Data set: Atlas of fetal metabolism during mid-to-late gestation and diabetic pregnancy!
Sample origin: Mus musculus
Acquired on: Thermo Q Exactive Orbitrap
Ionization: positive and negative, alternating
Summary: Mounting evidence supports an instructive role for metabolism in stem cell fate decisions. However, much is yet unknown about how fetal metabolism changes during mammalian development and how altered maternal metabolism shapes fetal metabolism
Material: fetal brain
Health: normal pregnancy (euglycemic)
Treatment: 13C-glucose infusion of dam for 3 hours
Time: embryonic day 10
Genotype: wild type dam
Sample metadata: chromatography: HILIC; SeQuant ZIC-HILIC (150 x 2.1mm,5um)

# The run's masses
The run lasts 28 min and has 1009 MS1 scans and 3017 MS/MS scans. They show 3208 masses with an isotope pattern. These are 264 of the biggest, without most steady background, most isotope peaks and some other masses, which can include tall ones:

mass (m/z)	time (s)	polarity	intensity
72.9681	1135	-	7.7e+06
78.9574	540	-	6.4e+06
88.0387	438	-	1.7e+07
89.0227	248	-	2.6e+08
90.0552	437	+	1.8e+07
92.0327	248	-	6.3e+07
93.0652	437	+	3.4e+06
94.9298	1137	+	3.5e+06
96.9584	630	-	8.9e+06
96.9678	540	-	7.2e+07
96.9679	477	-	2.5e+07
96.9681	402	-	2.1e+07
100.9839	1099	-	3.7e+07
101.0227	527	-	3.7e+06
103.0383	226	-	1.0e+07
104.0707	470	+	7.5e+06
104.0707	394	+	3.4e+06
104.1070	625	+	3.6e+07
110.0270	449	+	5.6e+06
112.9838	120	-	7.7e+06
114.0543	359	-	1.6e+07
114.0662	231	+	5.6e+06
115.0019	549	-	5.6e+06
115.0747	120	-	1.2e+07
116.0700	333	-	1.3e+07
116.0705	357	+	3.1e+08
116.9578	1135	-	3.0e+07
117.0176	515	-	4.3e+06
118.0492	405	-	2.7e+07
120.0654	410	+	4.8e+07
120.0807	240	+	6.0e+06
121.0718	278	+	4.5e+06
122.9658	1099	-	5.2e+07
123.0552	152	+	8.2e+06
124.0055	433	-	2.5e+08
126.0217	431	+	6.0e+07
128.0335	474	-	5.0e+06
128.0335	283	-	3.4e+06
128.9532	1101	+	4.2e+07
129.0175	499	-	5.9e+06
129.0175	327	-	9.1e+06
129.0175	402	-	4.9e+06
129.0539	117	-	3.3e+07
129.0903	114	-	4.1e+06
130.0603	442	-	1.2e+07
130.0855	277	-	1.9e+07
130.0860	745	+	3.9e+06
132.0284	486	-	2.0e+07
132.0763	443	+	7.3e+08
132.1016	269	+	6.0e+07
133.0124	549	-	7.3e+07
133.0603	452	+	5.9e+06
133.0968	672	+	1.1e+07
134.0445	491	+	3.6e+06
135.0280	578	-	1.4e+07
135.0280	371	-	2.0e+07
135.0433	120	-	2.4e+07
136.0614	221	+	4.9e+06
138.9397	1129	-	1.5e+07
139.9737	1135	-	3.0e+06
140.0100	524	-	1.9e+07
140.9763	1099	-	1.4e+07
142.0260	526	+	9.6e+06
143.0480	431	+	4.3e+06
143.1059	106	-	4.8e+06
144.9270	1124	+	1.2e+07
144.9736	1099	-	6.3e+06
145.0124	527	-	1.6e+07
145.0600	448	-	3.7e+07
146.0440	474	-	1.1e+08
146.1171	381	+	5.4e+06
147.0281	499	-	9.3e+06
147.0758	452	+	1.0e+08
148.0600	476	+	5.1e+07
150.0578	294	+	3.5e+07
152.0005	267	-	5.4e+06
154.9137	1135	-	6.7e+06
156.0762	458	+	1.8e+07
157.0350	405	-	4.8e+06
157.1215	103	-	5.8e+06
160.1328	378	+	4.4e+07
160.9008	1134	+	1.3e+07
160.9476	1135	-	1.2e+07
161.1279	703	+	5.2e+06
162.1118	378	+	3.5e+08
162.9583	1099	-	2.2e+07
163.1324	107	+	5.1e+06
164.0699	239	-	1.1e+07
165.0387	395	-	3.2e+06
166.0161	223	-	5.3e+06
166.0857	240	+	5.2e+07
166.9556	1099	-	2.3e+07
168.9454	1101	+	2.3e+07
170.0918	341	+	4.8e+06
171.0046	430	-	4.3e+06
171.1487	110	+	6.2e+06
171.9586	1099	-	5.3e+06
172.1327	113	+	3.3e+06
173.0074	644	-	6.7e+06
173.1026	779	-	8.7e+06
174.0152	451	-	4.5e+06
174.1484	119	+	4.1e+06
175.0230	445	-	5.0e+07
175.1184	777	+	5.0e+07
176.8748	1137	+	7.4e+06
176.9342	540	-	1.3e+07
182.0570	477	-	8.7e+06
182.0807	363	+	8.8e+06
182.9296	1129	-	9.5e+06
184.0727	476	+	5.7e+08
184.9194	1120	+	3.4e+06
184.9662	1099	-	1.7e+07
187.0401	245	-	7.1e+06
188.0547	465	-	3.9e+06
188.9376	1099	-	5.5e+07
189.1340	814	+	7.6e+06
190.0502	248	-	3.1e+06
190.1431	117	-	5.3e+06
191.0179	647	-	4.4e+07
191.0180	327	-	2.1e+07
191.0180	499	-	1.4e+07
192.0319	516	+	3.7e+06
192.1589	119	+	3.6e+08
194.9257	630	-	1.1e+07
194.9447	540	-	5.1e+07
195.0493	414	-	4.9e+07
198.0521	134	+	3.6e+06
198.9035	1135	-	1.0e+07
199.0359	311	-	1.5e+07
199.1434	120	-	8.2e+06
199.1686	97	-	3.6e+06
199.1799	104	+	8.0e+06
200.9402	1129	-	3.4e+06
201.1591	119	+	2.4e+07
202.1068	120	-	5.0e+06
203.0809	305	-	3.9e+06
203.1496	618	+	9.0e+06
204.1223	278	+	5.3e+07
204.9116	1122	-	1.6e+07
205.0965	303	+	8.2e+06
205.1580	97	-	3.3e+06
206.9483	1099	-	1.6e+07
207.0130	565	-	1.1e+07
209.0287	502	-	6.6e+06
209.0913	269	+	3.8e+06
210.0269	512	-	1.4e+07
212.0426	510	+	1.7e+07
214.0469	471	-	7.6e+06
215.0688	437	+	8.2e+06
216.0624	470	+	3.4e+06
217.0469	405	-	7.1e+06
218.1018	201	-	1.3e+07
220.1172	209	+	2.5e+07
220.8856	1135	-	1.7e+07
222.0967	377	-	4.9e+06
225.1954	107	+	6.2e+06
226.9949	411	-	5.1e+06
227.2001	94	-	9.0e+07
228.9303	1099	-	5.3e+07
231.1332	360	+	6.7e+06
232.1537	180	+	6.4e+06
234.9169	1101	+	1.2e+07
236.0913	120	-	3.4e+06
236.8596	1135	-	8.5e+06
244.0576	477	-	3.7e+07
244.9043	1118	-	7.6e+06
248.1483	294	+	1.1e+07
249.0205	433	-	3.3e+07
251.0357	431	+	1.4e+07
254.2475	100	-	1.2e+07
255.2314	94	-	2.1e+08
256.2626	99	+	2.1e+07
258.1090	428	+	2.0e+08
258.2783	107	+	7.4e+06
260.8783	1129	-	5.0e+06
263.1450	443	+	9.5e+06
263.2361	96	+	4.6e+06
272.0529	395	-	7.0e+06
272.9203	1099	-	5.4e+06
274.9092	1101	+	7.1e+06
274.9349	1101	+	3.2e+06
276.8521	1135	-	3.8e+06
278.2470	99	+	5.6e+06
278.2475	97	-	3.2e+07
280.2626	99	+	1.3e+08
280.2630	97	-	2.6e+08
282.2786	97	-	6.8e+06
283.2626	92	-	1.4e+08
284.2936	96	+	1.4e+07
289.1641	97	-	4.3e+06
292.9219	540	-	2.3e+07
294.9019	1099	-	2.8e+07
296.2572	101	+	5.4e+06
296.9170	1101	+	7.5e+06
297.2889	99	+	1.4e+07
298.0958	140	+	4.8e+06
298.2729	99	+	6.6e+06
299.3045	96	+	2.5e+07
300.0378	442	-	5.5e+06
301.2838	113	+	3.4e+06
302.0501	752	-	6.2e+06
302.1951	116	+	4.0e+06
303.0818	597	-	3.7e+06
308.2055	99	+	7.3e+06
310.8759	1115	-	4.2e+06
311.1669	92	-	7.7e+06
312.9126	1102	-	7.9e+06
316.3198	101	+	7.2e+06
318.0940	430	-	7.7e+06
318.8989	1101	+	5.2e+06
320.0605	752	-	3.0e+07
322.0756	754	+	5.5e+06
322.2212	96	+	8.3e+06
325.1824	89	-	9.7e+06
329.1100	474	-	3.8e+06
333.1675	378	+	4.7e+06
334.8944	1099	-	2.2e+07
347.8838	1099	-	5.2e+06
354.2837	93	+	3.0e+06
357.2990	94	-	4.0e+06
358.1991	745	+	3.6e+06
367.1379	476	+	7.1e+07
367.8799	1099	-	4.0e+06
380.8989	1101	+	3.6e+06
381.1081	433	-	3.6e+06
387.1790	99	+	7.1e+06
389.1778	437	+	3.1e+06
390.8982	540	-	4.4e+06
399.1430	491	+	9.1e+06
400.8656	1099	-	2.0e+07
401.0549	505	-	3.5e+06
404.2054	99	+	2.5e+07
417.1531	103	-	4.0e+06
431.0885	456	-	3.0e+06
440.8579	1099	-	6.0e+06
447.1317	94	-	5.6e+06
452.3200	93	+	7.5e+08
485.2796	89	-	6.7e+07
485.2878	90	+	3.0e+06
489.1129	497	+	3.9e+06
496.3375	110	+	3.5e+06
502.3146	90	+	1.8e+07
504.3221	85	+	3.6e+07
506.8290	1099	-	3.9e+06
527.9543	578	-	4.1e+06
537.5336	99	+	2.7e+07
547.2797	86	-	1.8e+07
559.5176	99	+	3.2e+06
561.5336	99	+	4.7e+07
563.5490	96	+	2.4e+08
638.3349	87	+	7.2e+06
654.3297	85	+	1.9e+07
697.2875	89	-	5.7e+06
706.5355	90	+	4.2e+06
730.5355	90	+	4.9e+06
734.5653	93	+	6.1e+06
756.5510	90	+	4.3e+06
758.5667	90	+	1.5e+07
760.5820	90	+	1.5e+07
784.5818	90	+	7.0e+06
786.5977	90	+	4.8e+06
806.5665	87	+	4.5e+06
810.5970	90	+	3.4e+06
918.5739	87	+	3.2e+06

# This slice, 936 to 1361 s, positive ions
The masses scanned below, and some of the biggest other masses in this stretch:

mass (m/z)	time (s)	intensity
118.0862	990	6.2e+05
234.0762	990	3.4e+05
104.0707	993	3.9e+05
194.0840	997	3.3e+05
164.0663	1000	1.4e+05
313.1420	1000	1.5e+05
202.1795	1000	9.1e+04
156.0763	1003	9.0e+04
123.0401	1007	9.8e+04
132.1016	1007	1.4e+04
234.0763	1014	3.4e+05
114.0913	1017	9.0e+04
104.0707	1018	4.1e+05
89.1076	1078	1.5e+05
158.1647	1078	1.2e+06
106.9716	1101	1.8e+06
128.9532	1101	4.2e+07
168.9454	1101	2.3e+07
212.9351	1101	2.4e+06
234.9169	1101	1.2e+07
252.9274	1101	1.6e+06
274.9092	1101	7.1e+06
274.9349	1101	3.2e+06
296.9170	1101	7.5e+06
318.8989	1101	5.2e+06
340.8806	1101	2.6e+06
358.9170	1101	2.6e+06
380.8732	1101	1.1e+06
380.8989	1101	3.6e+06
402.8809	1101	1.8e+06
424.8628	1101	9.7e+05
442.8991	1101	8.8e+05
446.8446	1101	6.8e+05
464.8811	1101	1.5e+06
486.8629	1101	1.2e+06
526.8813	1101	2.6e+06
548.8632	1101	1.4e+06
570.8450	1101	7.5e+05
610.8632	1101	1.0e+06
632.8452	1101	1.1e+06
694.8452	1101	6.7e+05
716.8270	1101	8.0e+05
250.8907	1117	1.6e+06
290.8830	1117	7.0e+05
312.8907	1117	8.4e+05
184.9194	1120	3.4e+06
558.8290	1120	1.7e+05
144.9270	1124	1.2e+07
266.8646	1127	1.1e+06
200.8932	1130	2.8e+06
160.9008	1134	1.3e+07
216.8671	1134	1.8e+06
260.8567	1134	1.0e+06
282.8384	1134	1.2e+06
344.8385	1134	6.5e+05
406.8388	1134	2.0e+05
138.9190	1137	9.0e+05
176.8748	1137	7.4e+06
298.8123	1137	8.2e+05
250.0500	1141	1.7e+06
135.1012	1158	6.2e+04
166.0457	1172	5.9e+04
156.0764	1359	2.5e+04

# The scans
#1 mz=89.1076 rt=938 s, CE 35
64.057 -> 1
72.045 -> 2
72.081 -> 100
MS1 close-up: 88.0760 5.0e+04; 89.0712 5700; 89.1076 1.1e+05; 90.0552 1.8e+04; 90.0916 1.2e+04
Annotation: Ion C4H13N2+, likely [M+H]+ of C4H12N2; structure open. Class: Organonitrogen compounds.
Fragment ions:
72.081 C4H10N+ (loss of NH3)
Chance of each structure for C4H12N2 [M+H]+:
0.11 Putrescine, NCCCCN
0.89 none of these

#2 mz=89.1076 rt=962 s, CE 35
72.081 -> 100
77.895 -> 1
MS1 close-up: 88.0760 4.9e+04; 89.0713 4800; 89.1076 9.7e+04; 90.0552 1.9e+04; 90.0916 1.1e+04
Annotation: Ion C4H13N2+, likely [M+H]+ of C4H12N2; structure open. Class: Organonitrogen compounds.
Fragment ions:
72.081 C4H10N+ (loss of NH3)
Chance of each structure for C4H12N2 [M+H]+:
0.14 Putrescine, NCCCCN
0.05 1,1-Dimethylethylenediamine, CN(C)CCN
0.05 3-aminopropyl(methanidyl)azanium, [CH2-][NH2+]CCCN
0.04 N-Ethylethylenediamine, CCNCCN
0.72 none of these

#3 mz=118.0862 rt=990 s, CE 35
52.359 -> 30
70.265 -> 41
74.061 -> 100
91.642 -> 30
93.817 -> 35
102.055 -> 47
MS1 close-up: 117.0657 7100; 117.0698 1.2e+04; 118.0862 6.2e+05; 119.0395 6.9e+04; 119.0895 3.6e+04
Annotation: The ion is C5H12NO2+.
Fragment ions:
74.061 C3H8NO+ (loss of C2H4O)
102.055 C4H8NO2+ (loss of CH4)

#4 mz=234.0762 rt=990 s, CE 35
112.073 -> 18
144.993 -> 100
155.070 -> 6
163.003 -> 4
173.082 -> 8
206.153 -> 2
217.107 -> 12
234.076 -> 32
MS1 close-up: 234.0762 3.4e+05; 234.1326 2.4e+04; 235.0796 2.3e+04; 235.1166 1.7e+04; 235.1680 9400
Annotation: [M+Na]+ of C7H17NO4S; best candidate, uncertain: C[N+](C)(CCO)CCCS(=O)(=O)[O-]. Class: Organic sulfonic acids and derivatives.
Fragment ions:
112.073 C4H11NNaO+ (loss of C3H6O3S)
144.993 C3H6NaO3S+ (loss of C4H11NO)
163.003 C3H8NaO4S+ (loss of C4H9N)
234.076 C7H17NNaO4S+ (precursor)
Chance of each structure for C7H17NO4S [M+Na]+:
0.59 C[N+](C)(CCO)CCCS(=O)(=O)[O-]
0.41 none of these

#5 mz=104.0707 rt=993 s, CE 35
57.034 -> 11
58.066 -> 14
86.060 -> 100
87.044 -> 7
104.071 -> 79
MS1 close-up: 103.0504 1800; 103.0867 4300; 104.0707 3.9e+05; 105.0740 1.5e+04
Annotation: [M+H]+ of C4H9NO2; best candidate, uncertain: 3-aminoisobutanoic acid, CC(CN)C(=O)O.
Fragment ions:
57.034 C3H5O+ (loss of CH5NO)
58.066 C3H8N+ (loss of CH2O2)
86.060 C4H8NO+ (loss of H2O)
87.044 C4H7O2+ (loss of NH3)
104.071 C4H10NO2+ (precursor)
Chance of each structure for C4H9NO2 [M+H]+:
0.62 3-aminoisobutanoic acid, CC(CN)C(=O)O
0.38 none of these

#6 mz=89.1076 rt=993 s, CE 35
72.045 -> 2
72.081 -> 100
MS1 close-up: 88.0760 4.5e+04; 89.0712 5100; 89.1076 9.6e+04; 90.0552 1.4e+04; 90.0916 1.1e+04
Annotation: Likely Putrescine, NCCCCN (C4H12N2, [M+H]+). Class: Organonitrogen compounds.
Fragment ions:
72.081 C4H10N+ (loss of NH3)
Chance of each structure for C4H12N2 [M+H]+:
0.90 Putrescine, NCCCCN
0.10 none of these

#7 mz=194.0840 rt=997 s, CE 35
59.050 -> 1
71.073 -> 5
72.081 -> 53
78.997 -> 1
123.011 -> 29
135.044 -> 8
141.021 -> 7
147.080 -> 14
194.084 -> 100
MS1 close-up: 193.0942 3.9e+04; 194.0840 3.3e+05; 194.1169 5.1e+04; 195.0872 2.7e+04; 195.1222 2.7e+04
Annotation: Best ion formula, uncertain: C7H16NO3S+.
Fragment ions:
72.081 C4H10N+ (loss of C3H6O3S)
123.011 C3H7O3S+ (loss of C4H9N)
194.084 C7H16NO3S+ (precursor)

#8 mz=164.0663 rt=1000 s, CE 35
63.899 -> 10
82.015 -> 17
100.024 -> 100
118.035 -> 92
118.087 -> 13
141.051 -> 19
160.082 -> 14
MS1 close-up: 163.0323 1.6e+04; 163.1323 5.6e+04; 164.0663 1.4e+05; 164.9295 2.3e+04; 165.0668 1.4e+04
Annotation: Likely magnesium adduct ion: MgC6H10N3O+.

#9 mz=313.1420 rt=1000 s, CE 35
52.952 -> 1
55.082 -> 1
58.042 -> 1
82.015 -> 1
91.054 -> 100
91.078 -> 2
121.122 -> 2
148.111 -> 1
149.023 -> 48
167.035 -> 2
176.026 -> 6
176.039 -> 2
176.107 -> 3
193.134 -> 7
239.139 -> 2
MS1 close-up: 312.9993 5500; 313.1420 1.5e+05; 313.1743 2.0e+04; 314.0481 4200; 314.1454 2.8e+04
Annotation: [M+H]+ of C19H20O4; probably Benzyl butyl phthalate, CCCCOC(=O)c1ccccc1C(=O)OCc1ccccc1 or a near isomer. Class: Benzene and substituted derivatives.
Fragment ions:
91.054 C7H7+
149.023 C8H5O3+ (loss of C11H16O)

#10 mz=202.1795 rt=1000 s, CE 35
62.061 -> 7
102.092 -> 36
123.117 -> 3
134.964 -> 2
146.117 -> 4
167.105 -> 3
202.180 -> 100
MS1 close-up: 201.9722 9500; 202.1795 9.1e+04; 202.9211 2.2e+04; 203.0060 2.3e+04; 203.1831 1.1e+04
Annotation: Likely 4-Hydroxy-1-(2-hydroxyethyl)-2,2,6,6-tetramethylpiperidine, CC1(C)CC(O)CC(C)(C)N1CCO (C11H23NO2, [M+H]+).
Fragment ions:
62.061 C2H8NO+ (loss of C9H16O)
102.092 C5H12NO+ (loss of C6H12O)
123.117 C9H15+
146.117 C7H16NO2+ (loss of C4H8)
202.180 C11H24NO2+ (precursor)
Chance of each structure for C11H23NO2 [M+H]+:
0.78 4-Hydroxy-1-(2-hydroxyethyl)-2,2,6,6-tetramethylpiperidine, CC1(C)CC(O)CC(C)(C)N1CCO
0.04 1-(2-hydroxyethyl)-2,2,5,6-tetramethylpiperidin-4-ol, CC1C(O)CC(C)(C)N(CCO)C1C
0.04 1-(2-hydroxyethyl)-2,2,5,5-tetramethylpiperidin-4-ol, CC1(C)CN(CCO)C(C)(C)CC1O
0.14 none of these

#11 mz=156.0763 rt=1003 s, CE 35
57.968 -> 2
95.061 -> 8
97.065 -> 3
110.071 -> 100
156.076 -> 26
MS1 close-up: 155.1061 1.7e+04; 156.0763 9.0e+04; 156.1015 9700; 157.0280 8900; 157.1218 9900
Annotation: Ion C6H10N3O2+, likely [M+H]+ of C6H9N3O2; structure open.
Fragment ions:
95.061 C5H7N2+ (loss of CH3NO2)
110.071 C5H8N3+ (loss of CH2O2)
156.076 C6H10N3O2+ (precursor)
Chance of each structure for C6H9N3O2 [M+H]+:
0.38 histidine, NC(Cc1c[nH]cn1)C(=O)O
0.03 Cc1ncc(N)n1CC(=O)O (in silico)
0.59 none of these

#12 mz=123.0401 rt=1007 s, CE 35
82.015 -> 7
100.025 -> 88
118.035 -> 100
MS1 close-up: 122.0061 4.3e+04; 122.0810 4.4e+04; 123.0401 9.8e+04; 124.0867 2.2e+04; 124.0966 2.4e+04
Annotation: Likely magnesium adduct ion: MgC4H7N2O+.

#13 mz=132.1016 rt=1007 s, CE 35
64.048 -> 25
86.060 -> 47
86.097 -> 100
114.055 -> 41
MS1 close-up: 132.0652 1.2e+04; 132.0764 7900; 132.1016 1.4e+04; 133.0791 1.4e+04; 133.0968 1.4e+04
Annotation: Ion C6H14NO2+, likely [M+H]+ of C6H13NO2; structure open. Class: Carboxylic acids and derivatives. The spectrum may be mixed.
Fragment ions:
86.060 C4H8NO+ (loss of C2H6O)
86.097 C5H12N+ (loss of CH2O2)
Chance of each structure for C6H13NO2 [M+H]+:
0.11 Leucine, CC(C)CC(N)C(=O)O
0.04 Isoleucine, CCC(C)C(N)C(=O)O
0.85 none of these

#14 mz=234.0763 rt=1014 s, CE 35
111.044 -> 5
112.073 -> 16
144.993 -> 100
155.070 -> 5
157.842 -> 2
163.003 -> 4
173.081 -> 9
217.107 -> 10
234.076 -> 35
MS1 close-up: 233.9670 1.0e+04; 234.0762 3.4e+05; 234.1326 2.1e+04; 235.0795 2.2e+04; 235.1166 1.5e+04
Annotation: [M+Na]+ of C7H17NO4S; best candidate, uncertain: C[N+](C)(CCO)CCCS(=O)(=O)[O-]. Class: Organic sulfonic acids and derivatives.
Fragment ions:
111.044 C6H7O2+
112.073 C4H11NNaO+ (loss of C3H6O3S)
144.993 C3H6NaO3S+ (loss of C4H11NO)
163.003 C3H8NaO4S+ (loss of C4H9N)
234.076 C7H17NNaO4S+ (precursor)
Chance of each structure for C7H17NO4S [M+Na]+:
0.59 C[N+](C)(CCO)CCCS(=O)(=O)[O-]
0.41 none of these

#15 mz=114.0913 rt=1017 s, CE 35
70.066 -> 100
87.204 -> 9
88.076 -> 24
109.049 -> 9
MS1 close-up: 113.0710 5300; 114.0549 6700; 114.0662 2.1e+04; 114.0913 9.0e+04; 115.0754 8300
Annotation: Ion C6H12NO+, likely [M+H]+ of C6H11NO; structure open.
Fragment ions:
70.066 C4H8N+ (loss of C2H4O)
88.076 C4H10NO+ (loss of C2H2)
Chance of each structure for C6H11NO [M+H]+:
0.14 2,4,5-trimethyl-2,5-dihydro-1,3-oxazole, CC1=NC(C)OC1C
0.86 none of these

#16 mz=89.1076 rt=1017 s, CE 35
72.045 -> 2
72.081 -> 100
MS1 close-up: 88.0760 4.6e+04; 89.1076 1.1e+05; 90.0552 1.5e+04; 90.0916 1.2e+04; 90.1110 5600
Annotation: Likely Putrescine, NCCCCN (C4H12N2, [M+H]+). Class: Organonitrogen compounds.
Fragment ions:
72.081 C4H10N+ (loss of NH3)
Chance of each structure for C4H12N2 [M+H]+:
0.90 Putrescine, NCCCCN
0.10 none of these

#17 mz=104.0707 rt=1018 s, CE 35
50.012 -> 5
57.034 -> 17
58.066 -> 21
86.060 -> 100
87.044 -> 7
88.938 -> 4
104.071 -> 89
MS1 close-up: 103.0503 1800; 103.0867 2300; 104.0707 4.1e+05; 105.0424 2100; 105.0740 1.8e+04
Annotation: [M+H]+ of C4H9NO2; best candidate, uncertain: 3-aminoisobutanoic acid, CC(CN)C(=O)O.
Fragment ions:
57.034 C3H5O+ (loss of CH5NO)
58.066 C3H8N+ (loss of CH2O2)
86.060 C4H8NO+ (loss of H2O)
87.044 C4H7O2+ (loss of NH3)
104.071 C4H10NO2+ (precursor)
Chance of each structure for C4H9NO2 [M+H]+:
0.62 3-aminoisobutanoic acid, CC(CN)C(=O)O
0.38 none of these

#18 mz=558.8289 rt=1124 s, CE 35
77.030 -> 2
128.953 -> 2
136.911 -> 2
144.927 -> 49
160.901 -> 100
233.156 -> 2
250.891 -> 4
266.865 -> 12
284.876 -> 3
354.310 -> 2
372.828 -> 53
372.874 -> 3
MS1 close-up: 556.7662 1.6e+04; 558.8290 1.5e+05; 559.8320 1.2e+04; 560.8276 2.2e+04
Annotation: Likely inorganic or metal-containing ion.

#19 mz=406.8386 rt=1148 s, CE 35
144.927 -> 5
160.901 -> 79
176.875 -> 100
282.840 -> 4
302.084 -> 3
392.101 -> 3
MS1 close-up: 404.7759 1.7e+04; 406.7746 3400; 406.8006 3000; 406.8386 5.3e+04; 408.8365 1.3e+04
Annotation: Likely inorganic or metal-containing ion.

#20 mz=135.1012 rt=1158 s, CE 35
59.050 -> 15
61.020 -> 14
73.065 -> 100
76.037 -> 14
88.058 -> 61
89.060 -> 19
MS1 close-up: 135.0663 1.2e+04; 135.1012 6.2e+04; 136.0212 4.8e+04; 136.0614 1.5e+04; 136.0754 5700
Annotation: Ion C6H15O3+, likely [M+H]+ of C6H14O3; structure open. Class: Organooxygen compounds.
Fragment ions:
59.050 C3H7O+ (loss of C3H8O2)
73.065 C4H9O+ (loss of C2H6O2)
Chance of each structure for C6H14O3 [M+H]+:
0.50 2-(2-Ethoxyethoxy)ethanol, CCOCCOCCO
0.50 none of these

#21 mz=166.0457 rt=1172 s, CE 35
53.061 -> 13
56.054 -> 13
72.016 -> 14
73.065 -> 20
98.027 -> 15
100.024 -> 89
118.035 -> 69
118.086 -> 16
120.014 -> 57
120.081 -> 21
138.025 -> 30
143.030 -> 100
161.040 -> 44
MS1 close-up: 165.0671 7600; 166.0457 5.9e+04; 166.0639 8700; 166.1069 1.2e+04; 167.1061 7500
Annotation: Likely magnesium adduct ion: MgC5H8N3O2+.

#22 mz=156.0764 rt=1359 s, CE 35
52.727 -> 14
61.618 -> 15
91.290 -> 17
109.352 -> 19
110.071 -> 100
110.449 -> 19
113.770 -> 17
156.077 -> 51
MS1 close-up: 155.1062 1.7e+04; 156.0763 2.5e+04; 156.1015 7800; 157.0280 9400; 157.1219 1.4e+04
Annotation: The ion is C6H10N3O2+. A better scan would help confirm this. The spectrum may be mixed.

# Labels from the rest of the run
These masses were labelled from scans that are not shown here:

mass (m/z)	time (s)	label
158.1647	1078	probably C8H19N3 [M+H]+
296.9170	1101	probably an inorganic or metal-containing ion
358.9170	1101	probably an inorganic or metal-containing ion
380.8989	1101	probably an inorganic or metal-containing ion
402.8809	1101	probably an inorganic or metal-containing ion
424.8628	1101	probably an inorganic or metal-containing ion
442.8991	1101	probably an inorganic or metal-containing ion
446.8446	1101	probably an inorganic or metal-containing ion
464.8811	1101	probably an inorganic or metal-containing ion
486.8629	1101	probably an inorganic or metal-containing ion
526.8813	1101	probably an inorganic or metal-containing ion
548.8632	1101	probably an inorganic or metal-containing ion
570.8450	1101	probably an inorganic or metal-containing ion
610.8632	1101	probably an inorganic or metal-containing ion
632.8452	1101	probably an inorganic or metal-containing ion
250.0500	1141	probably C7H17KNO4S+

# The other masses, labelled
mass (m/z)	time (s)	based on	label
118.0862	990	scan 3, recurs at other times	C5H12NO2+ (perhaps background, or a peak's tail)
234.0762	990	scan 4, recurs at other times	tentatively C[N+](C)(CCO)CCCS(=O)(=O)[O-], C7H17NO4S [M+Na]+, usually a lab contaminant (perhaps background, or a peak's tail)
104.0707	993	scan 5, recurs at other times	tentatively 3-aminoisobutanoic acid, C4H9NO2 [M+H]+ (perhaps background, or a peak's tail)
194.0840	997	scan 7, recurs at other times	tentatively C7H16NO3S+ (perhaps background, or a peak's tail)
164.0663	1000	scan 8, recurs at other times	probably a magnesium adduct ion (perhaps background, or a peak's tail)
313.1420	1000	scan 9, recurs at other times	likely Benzyl butyl phthalate or an isomer, C19H20O4 [M+H]+, usually a lab contaminant (perhaps background, or a peak's tail)
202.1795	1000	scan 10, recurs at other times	likely 4-Hydroxy-1-(2-hydroxyethyl)-2,2,6,6-tetramethylpiperidine, C11H23NO2 [M+H]+, usually a lab contaminant (perhaps background, or a peak's tail)
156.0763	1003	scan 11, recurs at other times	probably C6H9N3O2 [M+H]+ (perhaps background, or a peak's tail)
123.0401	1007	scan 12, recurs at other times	probably a magnesium adduct ion (perhaps background, or a peak's tail)
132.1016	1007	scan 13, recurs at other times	probably C6H13NO2 [M+H]+ (the spectrum may be mixed) (perhaps background, or a peak's tail)
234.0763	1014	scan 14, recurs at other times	tentatively C[N+](C)(CCO)CCCS(=O)(=O)[O-], C7H17NO4S [M+Na]+, usually a lab contaminant (perhaps background, or a peak's tail)
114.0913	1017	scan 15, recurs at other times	probably C6H11NO [M+H]+ (perhaps background, or a peak's tail)
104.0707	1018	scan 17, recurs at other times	tentatively 3-aminoisobutanoic acid, C4H9NO2 [M+H]+ (perhaps background, or a peak's tail)
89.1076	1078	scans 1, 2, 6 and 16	likely Putrescine, C4H12N2 [M+H]+
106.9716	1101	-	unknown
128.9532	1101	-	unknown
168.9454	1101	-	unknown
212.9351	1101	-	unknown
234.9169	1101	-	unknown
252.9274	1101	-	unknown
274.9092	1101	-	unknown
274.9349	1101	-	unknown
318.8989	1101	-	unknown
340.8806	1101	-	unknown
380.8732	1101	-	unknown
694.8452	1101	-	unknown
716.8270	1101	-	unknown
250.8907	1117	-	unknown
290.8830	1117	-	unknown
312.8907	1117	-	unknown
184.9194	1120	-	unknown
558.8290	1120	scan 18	probably an inorganic or metal-containing ion
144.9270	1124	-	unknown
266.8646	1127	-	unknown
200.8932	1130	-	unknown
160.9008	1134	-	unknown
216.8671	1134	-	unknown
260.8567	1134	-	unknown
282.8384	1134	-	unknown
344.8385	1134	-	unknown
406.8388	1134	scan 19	probably an inorganic or metal-containing ion
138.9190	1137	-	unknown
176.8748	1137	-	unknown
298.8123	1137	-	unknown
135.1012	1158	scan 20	probably C6H14O3 [M+H]+
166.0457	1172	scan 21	probably a magnesium adduct ion
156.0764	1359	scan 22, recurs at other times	probably C6H10N3O2+ (the spectrum may be mixed) (perhaps background, or a peak's tail)